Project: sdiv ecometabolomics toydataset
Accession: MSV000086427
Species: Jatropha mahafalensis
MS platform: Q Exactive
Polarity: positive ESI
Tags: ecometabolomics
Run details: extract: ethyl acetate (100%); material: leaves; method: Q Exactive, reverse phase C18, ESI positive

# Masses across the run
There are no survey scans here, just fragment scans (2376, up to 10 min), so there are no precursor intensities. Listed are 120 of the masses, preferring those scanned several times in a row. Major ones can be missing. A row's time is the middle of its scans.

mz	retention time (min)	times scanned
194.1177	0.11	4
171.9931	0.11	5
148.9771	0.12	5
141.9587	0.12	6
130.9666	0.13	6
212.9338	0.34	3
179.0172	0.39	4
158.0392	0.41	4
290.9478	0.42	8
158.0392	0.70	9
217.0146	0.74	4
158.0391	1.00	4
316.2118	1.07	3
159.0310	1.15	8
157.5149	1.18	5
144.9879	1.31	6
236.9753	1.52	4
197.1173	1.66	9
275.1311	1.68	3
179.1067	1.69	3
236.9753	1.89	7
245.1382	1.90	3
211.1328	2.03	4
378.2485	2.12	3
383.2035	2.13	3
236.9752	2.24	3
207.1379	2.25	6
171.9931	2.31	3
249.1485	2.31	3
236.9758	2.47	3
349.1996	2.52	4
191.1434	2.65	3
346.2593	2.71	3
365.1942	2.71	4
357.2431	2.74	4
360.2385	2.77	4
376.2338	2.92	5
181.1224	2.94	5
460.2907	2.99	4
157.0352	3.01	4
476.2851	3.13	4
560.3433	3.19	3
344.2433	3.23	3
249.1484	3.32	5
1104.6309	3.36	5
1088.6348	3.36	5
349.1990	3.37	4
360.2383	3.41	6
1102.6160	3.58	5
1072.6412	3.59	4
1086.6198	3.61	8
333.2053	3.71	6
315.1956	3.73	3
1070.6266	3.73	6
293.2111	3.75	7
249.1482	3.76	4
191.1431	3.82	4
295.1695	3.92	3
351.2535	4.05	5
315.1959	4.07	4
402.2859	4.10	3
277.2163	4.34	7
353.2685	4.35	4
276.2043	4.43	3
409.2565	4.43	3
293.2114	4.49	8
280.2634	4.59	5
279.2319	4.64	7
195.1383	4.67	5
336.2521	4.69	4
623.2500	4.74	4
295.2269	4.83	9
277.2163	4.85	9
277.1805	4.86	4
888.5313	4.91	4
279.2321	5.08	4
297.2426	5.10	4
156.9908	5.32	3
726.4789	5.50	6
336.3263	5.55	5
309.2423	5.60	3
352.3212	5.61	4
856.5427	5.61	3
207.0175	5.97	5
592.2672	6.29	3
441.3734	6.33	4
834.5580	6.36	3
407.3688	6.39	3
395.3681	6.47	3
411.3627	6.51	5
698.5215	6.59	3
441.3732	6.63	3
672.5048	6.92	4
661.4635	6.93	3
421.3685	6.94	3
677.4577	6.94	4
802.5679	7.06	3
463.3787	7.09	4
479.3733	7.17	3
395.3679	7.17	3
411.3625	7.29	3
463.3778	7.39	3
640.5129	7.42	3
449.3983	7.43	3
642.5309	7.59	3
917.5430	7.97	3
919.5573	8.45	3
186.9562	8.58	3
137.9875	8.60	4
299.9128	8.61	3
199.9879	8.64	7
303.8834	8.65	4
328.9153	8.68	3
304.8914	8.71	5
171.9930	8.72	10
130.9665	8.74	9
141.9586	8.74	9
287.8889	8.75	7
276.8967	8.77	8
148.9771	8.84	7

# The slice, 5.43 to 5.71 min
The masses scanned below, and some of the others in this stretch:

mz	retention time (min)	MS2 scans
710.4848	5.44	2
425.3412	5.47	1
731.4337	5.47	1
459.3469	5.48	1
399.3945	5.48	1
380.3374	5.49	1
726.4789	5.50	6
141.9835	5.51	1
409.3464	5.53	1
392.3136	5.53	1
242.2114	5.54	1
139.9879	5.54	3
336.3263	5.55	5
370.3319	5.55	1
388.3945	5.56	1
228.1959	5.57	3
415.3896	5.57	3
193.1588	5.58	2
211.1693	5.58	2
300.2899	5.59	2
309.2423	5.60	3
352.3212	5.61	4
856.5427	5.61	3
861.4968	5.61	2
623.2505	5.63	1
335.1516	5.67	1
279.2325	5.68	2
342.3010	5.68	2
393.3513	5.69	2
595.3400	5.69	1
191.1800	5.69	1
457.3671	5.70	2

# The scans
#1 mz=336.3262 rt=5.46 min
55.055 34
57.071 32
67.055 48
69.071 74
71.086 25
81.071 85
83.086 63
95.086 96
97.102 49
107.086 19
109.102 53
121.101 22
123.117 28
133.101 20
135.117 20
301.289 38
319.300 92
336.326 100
Ion formula C22H42NO+; adduct and structure open.
Assigned peaks: m/z 55.055 C4H7+; m/z 57.071 C4H9+; m/z 67.055 C5H7+; m/z 69.071 C5H9+; m/z 71.086 C5H11+; m/z 81.071 C6H9+; m/z 83.086 C6H11+; m/z 95.086 C7H11+; m/z 97.102 C7H13+; m/z 107.086 C8H11+; m/z 109.102 C8H13+; m/z 123.117 C9H15+; m/z 135.117 C10H15+; m/z 301.289 C22H37+ loss of H2O + NH3; m/z 319.300 C22H39O+ loss of NH3; m/z 336.326 C22H42NO+ precursor

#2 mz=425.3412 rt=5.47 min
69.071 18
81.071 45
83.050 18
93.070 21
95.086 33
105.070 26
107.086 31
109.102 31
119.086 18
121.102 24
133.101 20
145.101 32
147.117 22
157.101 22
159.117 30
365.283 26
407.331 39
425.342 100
Ion formula C29H45O2+; adduct and structure open.
Assigned peaks: m/z 69.071 C5H9+; m/z 81.071 C6H9+; m/z 83.050 C5H7O+; m/z 93.070 C7H9+; m/z 95.086 C7H11+; m/z 105.070 C8H9+; m/z 107.086 C8H11+; m/z 109.102 C8H13+; m/z 119.086 C9H11+; m/z 145.101 C11H13+; m/z 147.117 C11H15+; m/z 157.101 C12H13+; m/z 159.117 C12H15+; m/z 407.331 C29H43O+ loss of H2O; m/z 425.342 C29H45O2+ precursor

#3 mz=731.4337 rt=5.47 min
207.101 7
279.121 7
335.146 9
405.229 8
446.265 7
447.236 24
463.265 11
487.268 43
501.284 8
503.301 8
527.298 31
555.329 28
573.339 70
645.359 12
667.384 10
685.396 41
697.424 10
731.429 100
Precursor loses C2H6O to 685.396.

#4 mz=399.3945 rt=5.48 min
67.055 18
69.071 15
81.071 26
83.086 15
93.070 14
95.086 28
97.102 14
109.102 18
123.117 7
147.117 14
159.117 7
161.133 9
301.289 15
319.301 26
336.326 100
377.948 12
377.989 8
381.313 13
Tentative formulas, best first: C24H51N2O2+, score 0.47. Fragments with one fitting formula: 161.133 C12H17+, 159.117 C12H15+, 147.117 C11H15+, 123.117 C9H15+, 109.102 C8H13+, 97.102 C7H13+, 95.086 C7H11+, 93.070 C7H9+, 83.086 C6H11+, 81.071 C6H9+, 69.071 C5H9+, 67.055 C5H7+.

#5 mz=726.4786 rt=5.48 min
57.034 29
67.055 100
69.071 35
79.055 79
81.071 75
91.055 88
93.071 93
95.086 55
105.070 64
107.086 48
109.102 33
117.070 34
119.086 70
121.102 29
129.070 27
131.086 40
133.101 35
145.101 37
Tentative formulas, best first: C39H68NO11+, score 0.72. If C39H68NO11+: peaks explained: 145.101 C11H13+, 131.086 C10H11+, 129.070 C10H9+, 119.086 C9H11+, 117.070 C9H9+, 109.102 C8H13+, 107.086 C8H11+, 105.070 C8H9+, 95.086 C7H11+, 93.071 C7H9+, 91.055 C7H7+, 81.071 C6H9+, 79.055 C6H7+, 69.071 C5H9+, 67.055 C5H7+, 57.034 C3H5O+.

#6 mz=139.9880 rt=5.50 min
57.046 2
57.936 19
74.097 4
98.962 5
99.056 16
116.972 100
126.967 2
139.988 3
Reads as inorganic or metal-containing ion. This scan alone may not settle the call.

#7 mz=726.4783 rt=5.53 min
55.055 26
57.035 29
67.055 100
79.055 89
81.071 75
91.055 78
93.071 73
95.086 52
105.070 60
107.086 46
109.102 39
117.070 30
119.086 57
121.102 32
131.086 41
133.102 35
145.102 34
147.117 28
Tentative formulas, best first: C39H68NO11+, score 0.65. If C39H68NO11+: fragment formulas: 147.117 C11H15+, 145.102 C11H13+, 131.086 C10H11+, 119.086 C9H11+, 117.070 C9H9+, 109.102 C8H13+, 107.086 C8H11+, 105.070 C8H9+, 95.086 C7H11+, 93.071 C7H9+, 91.055 C7H7+, 81.071 C6H9+, 79.055 C6H7+, 67.055 C5H7+, 57.035 C3H5O+, 55.055 C4H7+.

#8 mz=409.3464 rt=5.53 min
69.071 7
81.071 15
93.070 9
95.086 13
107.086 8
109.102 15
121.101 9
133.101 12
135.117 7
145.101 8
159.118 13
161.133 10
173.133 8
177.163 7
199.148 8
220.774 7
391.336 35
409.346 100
Ion formula C29H45O+; adduct and structure open.
Assigned peaks: m/z 69.071 C5H9+; m/z 81.071 C6H9+; m/z 93.070 C7H9+; m/z 95.086 C7H11+; m/z 107.086 C8H11+; m/z 109.102 C8H13+; m/z 135.117 C10H15+; m/z 145.101 C11H13+; m/z 159.118 C12H15+; m/z 161.133 C12H17+; m/z 173.133 C13H17+; m/z 177.163 C13H21+; m/z 391.336 C29H43+ loss of H2O; m/z 409.346 C29H45O+ precursor

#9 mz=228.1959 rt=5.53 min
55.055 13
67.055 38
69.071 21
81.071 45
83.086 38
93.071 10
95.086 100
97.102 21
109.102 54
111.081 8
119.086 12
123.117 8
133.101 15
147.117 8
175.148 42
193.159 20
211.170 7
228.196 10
Ion formula C13H26NO2+; adduct and structure open.
Assigned peaks: m/z 55.055 C4H7+; m/z 67.055 C5H7+; m/z 69.071 C5H9+; m/z 81.071 C6H9+; m/z 83.086 C6H11+; m/z 93.071 C7H9+; m/z 95.086 C7H11+; m/z 97.102 C7H13+; m/z 109.102 C8H13+; m/z 111.081 C7H11O+; m/z 119.086 C9H11+; m/z 123.117 C9H15+; m/z 147.117 C11H15+; m/z 175.148 C13H19+ loss of 2 H2O + NH3; m/z 193.159 C13H21O+ loss of H2O + NH3; m/z 211.170 C13H23O2+ loss of NH3; m/z 228.196 C13H26NO2+ precursor

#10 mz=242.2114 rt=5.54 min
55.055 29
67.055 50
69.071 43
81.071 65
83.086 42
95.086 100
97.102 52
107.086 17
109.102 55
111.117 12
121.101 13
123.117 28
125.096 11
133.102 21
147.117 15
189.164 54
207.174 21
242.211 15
Ion formula C14H28NO2+; adduct and structure open.
Assigned peaks: m/z 55.055 C4H7+; m/z 67.055 C5H7+; m/z 69.071 C5H9+; m/z 81.071 C6H9+; m/z 83.086 C6H11+; m/z 95.086 C7H11+; m/z 97.102 C7H13+; m/z 107.086 C8H11+; m/z 109.102 C8H13+; m/z 111.117 C8H15+; m/z 123.117 C9H15+; m/z 125.096 C8H13O+; m/z 147.117 C11H15+; m/z 189.164 C14H21+ loss of 2 H2O + NH3; m/z 207.174 C14H23O+ loss of H2O + NH3; m/z 242.211 C14H28NO2+ precursor

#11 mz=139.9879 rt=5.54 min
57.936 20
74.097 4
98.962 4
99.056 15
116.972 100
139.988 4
Reads as inorganic or metal-containing ion. This scan alone may not settle the call.

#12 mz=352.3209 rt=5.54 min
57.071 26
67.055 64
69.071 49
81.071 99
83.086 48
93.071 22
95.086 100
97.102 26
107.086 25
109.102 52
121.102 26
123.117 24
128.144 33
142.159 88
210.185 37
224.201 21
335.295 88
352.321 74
Ion formula C22H42NO2+; adduct and structure open.
Assigned peaks: m/z 57.071 C4H9+; m/z 67.055 C5H7+; m/z 69.071 C5H9+; m/z 81.071 C6H9+; m/z 83.086 C6H11+; m/z 93.071 C7H9+; m/z 95.086 C7H11+; m/z 97.102 C7H13+; m/z 107.086 C8H11+; m/z 109.102 C8H13+; m/z 123.117 C9H15+; m/z 128.144 C8H18N+; m/z 142.159 C9H20N+; m/z 210.185 C13H24NO+; m/z 224.201 C14H26NO+; m/z 335.295 C22H39O2+ loss of NH3; m/z 352.321 C22H42NO2+ precursor

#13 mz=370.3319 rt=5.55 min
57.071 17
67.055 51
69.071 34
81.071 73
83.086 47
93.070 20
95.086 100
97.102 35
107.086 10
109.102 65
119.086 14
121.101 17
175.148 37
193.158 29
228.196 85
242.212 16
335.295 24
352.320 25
C22H44NO3+; most likely C22H43NO3 as [M+H]+. No structure assigned.
Assigned peaks: m/z 57.071 C4H9+; m/z 67.055 C5H7+; m/z 69.071 C5H9+; m/z 81.071 C6H9+; m/z 83.086 C6H11+; m/z 93.070 C7H9+; m/z 95.086 C7H11+; m/z 97.102 C7H13+; m/z 107.086 C8H11+; m/z 109.102 C8H13+; m/z 119.086 C9H11+; m/z 175.148 C13H19+; m/z 193.158 C13H21O+; m/z 228.196 C13H26NO2+; m/z 242.212 C14H28NO2+; m/z 335.295 C22H39O2+ loss of H2O + NH3

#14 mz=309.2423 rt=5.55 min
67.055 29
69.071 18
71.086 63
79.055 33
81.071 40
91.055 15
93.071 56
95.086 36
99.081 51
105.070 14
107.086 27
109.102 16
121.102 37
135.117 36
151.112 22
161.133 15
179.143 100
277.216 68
Ion formula C19H33O3+; adduct and structure open. Likely class: Fatty Acyls.
Assigned peaks: m/z 67.055 C5H7+; m/z 69.071 C5H9+; m/z 71.086 C5H11+; m/z 79.055 C6H7+; m/z 81.071 C6H9+; m/z 91.055 C7H7+; m/z 93.071 C7H9+; m/z 95.086 C7H11+; m/z 99.081 C6H11O+; m/z 105.070 C8H9+; m/z 107.086 C8H11+; m/z 109.102 C8H13+; m/z 135.117 C10H15+; m/z 151.112 C10H15O+; m/z 161.133 C12H17+; m/z 179.143 C12H19O+; m/z 277.216 C18H29O2+ loss of CH4O

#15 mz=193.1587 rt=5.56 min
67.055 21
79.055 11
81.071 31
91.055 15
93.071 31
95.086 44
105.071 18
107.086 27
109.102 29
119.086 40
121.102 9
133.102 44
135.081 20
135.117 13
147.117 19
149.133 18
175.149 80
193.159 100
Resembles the [M+H-2H2O]+ spectrum of 12-Hydroxy lauric acid (O=C(O)CCCCCCCCCCCO, m/z 181.1587); the precursor differs by +C. 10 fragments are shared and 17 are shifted. That gives C13H21O+. The link is tentative.
Assigned peaks: m/z 67.055 C5H7+; m/z 79.055 C6H7+; m/z 81.071 C6H9+; m/z 91.055 C7H7+; m/z 93.071 C7H9+; m/z 95.086 C7H11+ loss of C6H10O; m/z 105.071 C8H9+ loss of C5H12O; m/z 107.086 C8H11+ loss of C5H10O; m/z 109.102 C8H13+ loss of C5H8O; m/z 119.086 C9H11+ loss of C4H10O; m/z 135.117 C10H15+ loss of C3H6O; m/z 147.117 C11H15+ loss of C2H6O; m/z 149.133 C11H17+ loss of C2H4O; m/z 175.149 C13H19+ loss of H2O; m/z 193.159 C13H21O+ precursor

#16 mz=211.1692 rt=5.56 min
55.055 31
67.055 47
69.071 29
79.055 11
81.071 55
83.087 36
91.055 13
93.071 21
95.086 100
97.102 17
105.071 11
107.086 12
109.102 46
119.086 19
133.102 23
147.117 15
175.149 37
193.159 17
Probably FA 13:1;O, C13H24O3, as [M+H-H2O]+.
Assigned peaks: m/z 55.055 C4H7+; m/z 67.055 C5H7+; m/z 69.071 C5H9+; m/z 79.055 C6H7+; m/z 81.071 C6H9+; m/z 83.087 C6H11+; m/z 91.055 C7H7+; m/z 93.071 C7H9+; m/z 95.086 C7H11+; m/z 97.102 C7H13+; m/z 105.071 C8H9+; m/z 107.086 C8H11+; m/z 109.102 C8H13+; m/z 147.117 C11H15+; m/z 175.149 C13H19+ loss of 2 H2O; m/z 193.159 C13H21O+ loss of H2O

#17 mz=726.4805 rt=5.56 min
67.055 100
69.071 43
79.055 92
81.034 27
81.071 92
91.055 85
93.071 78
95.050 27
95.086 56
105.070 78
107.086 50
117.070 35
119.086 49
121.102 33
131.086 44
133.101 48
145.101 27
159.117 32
Tentative formulas, best first: C39H68NO11+, score 0.36. Fragments with one fitting formula: 159.117 C12H15+, 145.101 C11H13+, 131.086 C10H11+, 119.086 C9H11+, 117.070 C9H9+, 107.086 C8H11+, 105.070 C8H9+, 95.086 C7H11+, 95.050 C6H7O+, 93.071 C7H9+, 91.055 C7H7+, 81.071 C6H9+, 81.034 C5H5O+, 79.055 C6H7+, 69.071 C5H9+, 67.055 C5H7+. Possible markers: 91.055 (benzyl or tropylium).

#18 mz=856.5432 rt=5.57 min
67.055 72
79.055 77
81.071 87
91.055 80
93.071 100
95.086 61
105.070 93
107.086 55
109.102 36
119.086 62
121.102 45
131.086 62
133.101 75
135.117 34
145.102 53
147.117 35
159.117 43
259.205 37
Fragments with one fitting formula: 159.117 C12H15+, 147.117 C11H15+, 145.102 C11H13+, 135.117 C10H15+, 131.086 C10H11+, 119.086 C9H11+, 109.102 C8H13+, 107.086 C8H11+, 105.070 C8H9+, 95.086 C7H11+, 93.071 C7H9+, 91.055 C7H7+, 81.071 C6H9+, 79.055 C6H7+, 67.055 C5H7+. Possible markers: 91.055 (benzyl or tropylium).

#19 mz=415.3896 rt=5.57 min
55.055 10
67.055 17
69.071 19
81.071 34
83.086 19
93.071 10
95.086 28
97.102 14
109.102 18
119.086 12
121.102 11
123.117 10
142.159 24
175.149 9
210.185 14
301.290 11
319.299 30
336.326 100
Tentative composition C24H51N2O3+. Another ion of the same compound would help confirm this.
Assigned peaks: m/z 55.055 C4H7+; m/z 67.055 C5H7+; m/z 69.071 C5H9+; m/z 81.071 C6H9+; m/z 83.086 C6H11+; m/z 93.071 C7H9+; m/z 95.086 C7H11+; m/z 97.102 C7H13+; m/z 109.102 C8H13+; m/z 119.086 C9H11+; m/z 123.117 C9H15+; m/z 142.159 C9H20N+; m/z 175.149 C13H19+; m/z 210.185 C13H24NO+; m/z 301.290 C22H37+; m/z 319.299 C22H39O+; m/z 336.326 C22H42NO+

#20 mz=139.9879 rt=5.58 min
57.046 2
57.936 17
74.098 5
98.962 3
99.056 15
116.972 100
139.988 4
Reads as inorganic or metal-containing ion. This scan alone may not settle the call.

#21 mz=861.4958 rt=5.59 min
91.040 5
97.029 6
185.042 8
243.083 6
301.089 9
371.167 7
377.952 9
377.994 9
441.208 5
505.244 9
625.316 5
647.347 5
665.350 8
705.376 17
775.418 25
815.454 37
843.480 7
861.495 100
Precursor loses C2H6O to 815.454. Fragments with one fitting formula: 97.029 C5H5O2+, 91.040 C3H7O3+.

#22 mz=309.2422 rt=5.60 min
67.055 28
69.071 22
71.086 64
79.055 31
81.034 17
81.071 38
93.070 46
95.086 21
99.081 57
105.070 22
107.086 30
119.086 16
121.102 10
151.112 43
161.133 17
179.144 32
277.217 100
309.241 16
A weak lead: FA 18:3;O methyl ester, C19H32O3, [M+H]+.
Assigned peaks: m/z 67.055 C5H7+; m/z 69.071 C5H9+; m/z 71.086 C5H11+; m/z 79.055 C6H7+; m/z 81.034 C5H5O+; m/z 81.071 C6H9+; m/z 93.070 C7H9+; m/z 95.086 C7H11+; m/z 99.081 C6H11O+; m/z 105.070 C8H9+; m/z 107.086 C8H11+; m/z 119.086 C9H11+; m/z 151.112 C10H15O+; m/z 161.133 C12H17+; m/z 179.144 C12H19O+; m/z 277.217 C18H29O2+ loss of CH4O; m/z 309.241 C19H33O3+ precursor

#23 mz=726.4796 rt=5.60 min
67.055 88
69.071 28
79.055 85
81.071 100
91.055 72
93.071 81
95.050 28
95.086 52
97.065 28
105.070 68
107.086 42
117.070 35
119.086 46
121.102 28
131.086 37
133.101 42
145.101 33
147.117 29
Tentative formulas, best first: C39H68NO11+, score 0.73. If C39H68NO11+: peaks explained: 147.117 C11H15+, 145.101 C11H13+, 131.086 C10H11+, 119.086 C9H11+, 117.070 C9H9+, 107.086 C8H11+, 105.070 C8H9+, 97.065 C6H9O+, 95.086 C7H11+, 95.050 C6H7O+, 93.071 C7H9+, 91.055 C7H7+, 81.071 C6H9+, 79.055 C6H7+, 69.071 C5H9+, 67.055 C5H7+.

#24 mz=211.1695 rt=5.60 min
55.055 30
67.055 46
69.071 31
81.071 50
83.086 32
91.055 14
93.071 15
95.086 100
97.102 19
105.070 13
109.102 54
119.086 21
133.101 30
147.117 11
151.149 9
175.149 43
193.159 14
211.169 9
Probably FA 13:1;O, C13H24O3, as [M+H-H2O]+.
Assigned peaks: m/z 55.055 C4H7+; m/z 67.055 C5H7+; m/z 69.071 C5H9+; m/z 81.071 C6H9+; m/z 83.086 C6H11+; m/z 91.055 C7H7+; m/z 93.071 C7H9+; m/z 95.086 C7H11+; m/z 97.102 C7H13+; m/z 105.070 C8H9+; m/z 109.102 C8H13+; m/z 147.117 C11H15+; m/z 151.149 C11H19+ loss of C2H4O2; m/z 175.149 C13H19+ loss of 2 H2O; m/z 193.159 C13H21O+ loss of H2O; m/z 211.169 C13H23O2+ precursor

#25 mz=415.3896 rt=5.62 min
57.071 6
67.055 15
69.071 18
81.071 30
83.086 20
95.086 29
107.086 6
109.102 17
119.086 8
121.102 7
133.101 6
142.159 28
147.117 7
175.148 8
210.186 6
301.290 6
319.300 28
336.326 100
Tentative composition C24H51N2O3+. Another ion of the same compound would help confirm this.
Assigned peaks: m/z 57.071 C4H9+; m/z 67.055 C5H7+; m/z 69.071 C5H9+; m/z 81.071 C6H9+; m/z 83.086 C6H11+; m/z 95.086 C7H11+; m/z 107.086 C8H11+; m/z 109.102 C8H13+; m/z 119.086 C9H11+; m/z 142.159 C9H20N+; m/z 147.117 C11H15+; m/z 175.148 C13H19+; m/z 210.186 C13H24NO+; m/z 301.290 C22H37+; m/z 319.300 C22H39O+; m/z 336.326 C22H42NO+

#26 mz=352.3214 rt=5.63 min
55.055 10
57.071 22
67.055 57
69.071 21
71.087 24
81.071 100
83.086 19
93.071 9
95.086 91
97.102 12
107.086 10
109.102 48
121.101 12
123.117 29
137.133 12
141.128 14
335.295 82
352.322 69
Elutes with scan 13, and together they fit one molecule, C22H43NO3, as [M+H]+ there and [M+H-H2O]+ here. Going by this scan only: A weak lead: FA 22:3, C22H38O2, [M+NH4]+.
Assigned peaks: m/z 55.055 C4H7+; m/z 57.071 C4H9+; m/z 67.055 C5H7+; m/z 69.071 C5H9+; m/z 71.087 C5H11+; m/z 81.071 C6H9+; m/z 83.086 C6H11+; m/z 93.071 C7H9+; m/z 95.086 C7H11+; m/z 97.102 C7H13+; m/z 107.086 C8H11+; m/z 109.102 C8H13+; m/z 123.117 C9H15+; m/z 137.133 C10H17+; m/z 141.128 C9H17O+; m/z 335.295 C22H39O2+ loss of NH3; m/z 352.322 C22H42NO2+ precursor

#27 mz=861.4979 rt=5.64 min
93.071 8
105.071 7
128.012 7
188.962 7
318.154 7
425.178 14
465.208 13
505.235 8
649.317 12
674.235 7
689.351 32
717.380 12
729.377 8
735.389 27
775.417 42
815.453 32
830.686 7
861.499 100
Fragments with one fitting formula: 105.071 C8H9+, 93.071 C7H9+.

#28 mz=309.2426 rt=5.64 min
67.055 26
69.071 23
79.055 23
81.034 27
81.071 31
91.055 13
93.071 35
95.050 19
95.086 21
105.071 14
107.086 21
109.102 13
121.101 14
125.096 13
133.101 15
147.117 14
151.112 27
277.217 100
Probably FA 18:3;O methyl ester, C19H32O3, as [M+H]+.
Assigned peaks: m/z 67.055 C5H7+; m/z 69.071 C5H9+; m/z 79.055 C6H7+; m/z 81.034 C5H5O+; m/z 81.071 C6H9+; m/z 91.055 C7H7+; m/z 93.071 C7H9+; m/z 95.050 C6H7O+; m/z 95.086 C7H11+; m/z 105.071 C8H9+; m/z 107.086 C8H11+; m/z 109.102 C8H13+; m/z 125.096 C8H13O+; m/z 147.117 C11H15+; m/z 151.112 C10H15O+; m/z 277.217 C18H29O2+ loss of CH4O

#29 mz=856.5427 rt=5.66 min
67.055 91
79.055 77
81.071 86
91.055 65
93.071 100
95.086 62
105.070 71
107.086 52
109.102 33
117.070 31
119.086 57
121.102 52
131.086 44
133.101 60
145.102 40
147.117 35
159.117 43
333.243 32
Fragments with one fitting formula: 159.117 C12H15+, 147.117 C11H15+, 145.102 C11H13+, 131.086 C10H11+, 119.086 C9H11+, 117.070 C9H9+, 109.102 C8H13+, 107.086 C8H11+, 105.070 C8H9+, 95.086 C7H11+, 93.071 C7H9+, 91.055 C7H7+, 81.071 C6H9+, 79.055 C6H7+, 67.055 C5H7+. Possible markers: 91.055 (benzyl or tropylium).

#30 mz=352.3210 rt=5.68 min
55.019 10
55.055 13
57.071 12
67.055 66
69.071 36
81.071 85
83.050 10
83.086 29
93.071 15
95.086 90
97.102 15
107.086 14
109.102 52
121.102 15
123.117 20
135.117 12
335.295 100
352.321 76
Comes out with scan 13, and the two masses fit one molecule, C22H43NO3, as [M+H]+ there and [M+H-H2O]+ here. Going by this scan only: A weak lead: FA 22:3, C22H38O2, [M+NH4]+.
Assigned peaks: m/z 55.019 C3H3O+; m/z 55.055 C4H7+; m/z 57.071 C4H9+; m/z 67.055 C5H7+; m/z 69.071 C5H9+; m/z 81.071 C6H9+; m/z 83.050 C5H7O+; m/z 83.086 C6H11+; m/z 93.071 C7H9+; m/z 95.086 C7H11+; m/z 97.102 C7H13+; m/z 107.086 C8H11+; m/z 109.102 C8H13+; m/z 123.117 C9H15+; m/z 135.117 C10H15+; m/z 335.295 C22H39O2+ loss of NH3; m/z 352.321 C22H42NO2+ precursor

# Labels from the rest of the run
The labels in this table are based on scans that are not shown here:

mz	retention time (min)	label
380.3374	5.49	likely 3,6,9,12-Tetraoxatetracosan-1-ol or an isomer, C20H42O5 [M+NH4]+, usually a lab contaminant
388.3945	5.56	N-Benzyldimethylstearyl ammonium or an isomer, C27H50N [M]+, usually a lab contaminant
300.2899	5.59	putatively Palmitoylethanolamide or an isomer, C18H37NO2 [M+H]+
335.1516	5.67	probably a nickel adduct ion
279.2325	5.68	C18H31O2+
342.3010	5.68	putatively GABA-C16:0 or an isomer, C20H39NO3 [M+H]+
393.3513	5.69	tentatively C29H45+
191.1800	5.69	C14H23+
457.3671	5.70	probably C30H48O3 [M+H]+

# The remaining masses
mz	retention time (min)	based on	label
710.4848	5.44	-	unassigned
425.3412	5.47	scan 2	C29H45O2+
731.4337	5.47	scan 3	unassigned
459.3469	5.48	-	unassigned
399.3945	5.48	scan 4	unassigned
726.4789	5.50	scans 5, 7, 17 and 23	unassigned
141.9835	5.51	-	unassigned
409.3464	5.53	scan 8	C29H45O+
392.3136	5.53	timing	probably [M+Na]+ of the molecule that gives 370.3319 (C22H43NO3)
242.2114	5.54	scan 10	C14H28NO2+
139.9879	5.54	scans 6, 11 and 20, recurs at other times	probably an inorganic or metal-containing ion (perhaps background, or a peak's tail)
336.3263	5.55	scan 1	C22H42NO+
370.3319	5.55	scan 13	probably C22H43NO3 [M+H]+
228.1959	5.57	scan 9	C13H26NO2+
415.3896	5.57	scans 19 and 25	tentatively C24H51N2O3+
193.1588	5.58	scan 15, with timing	probably [M+H-2H2O]+ of the molecule that gives 211.1693 (likely FA 13:1;O)
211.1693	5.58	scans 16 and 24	likely FA 13:1;O, C13H24O3 [M+H-H2O]+
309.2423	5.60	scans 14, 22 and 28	likely FA 18:3;O methyl ester, C19H32O3 [M+H]+
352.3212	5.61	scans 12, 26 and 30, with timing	tentatively FA 22:3, C22H38O2 [M+NH4]+, though it may just be [M+H-H2O]+ of the molecule that gives 370.3319 (C22H43NO3)
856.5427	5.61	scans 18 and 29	unassigned
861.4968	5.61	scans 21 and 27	unassigned
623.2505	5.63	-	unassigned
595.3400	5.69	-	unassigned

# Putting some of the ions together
- At 5.55 min, 2 masses probably come from one molecule, C22H43NO3: 370.3319 [M+H]+ and 392.3136 [M+Na]+.
- At 5.58 min, 2 masses probably come from one molecule, likely FA 13:1;O (C13H24O3): 211.1693 [M+H-H2O]+ and 193.1588 [M+H-2H2O]+.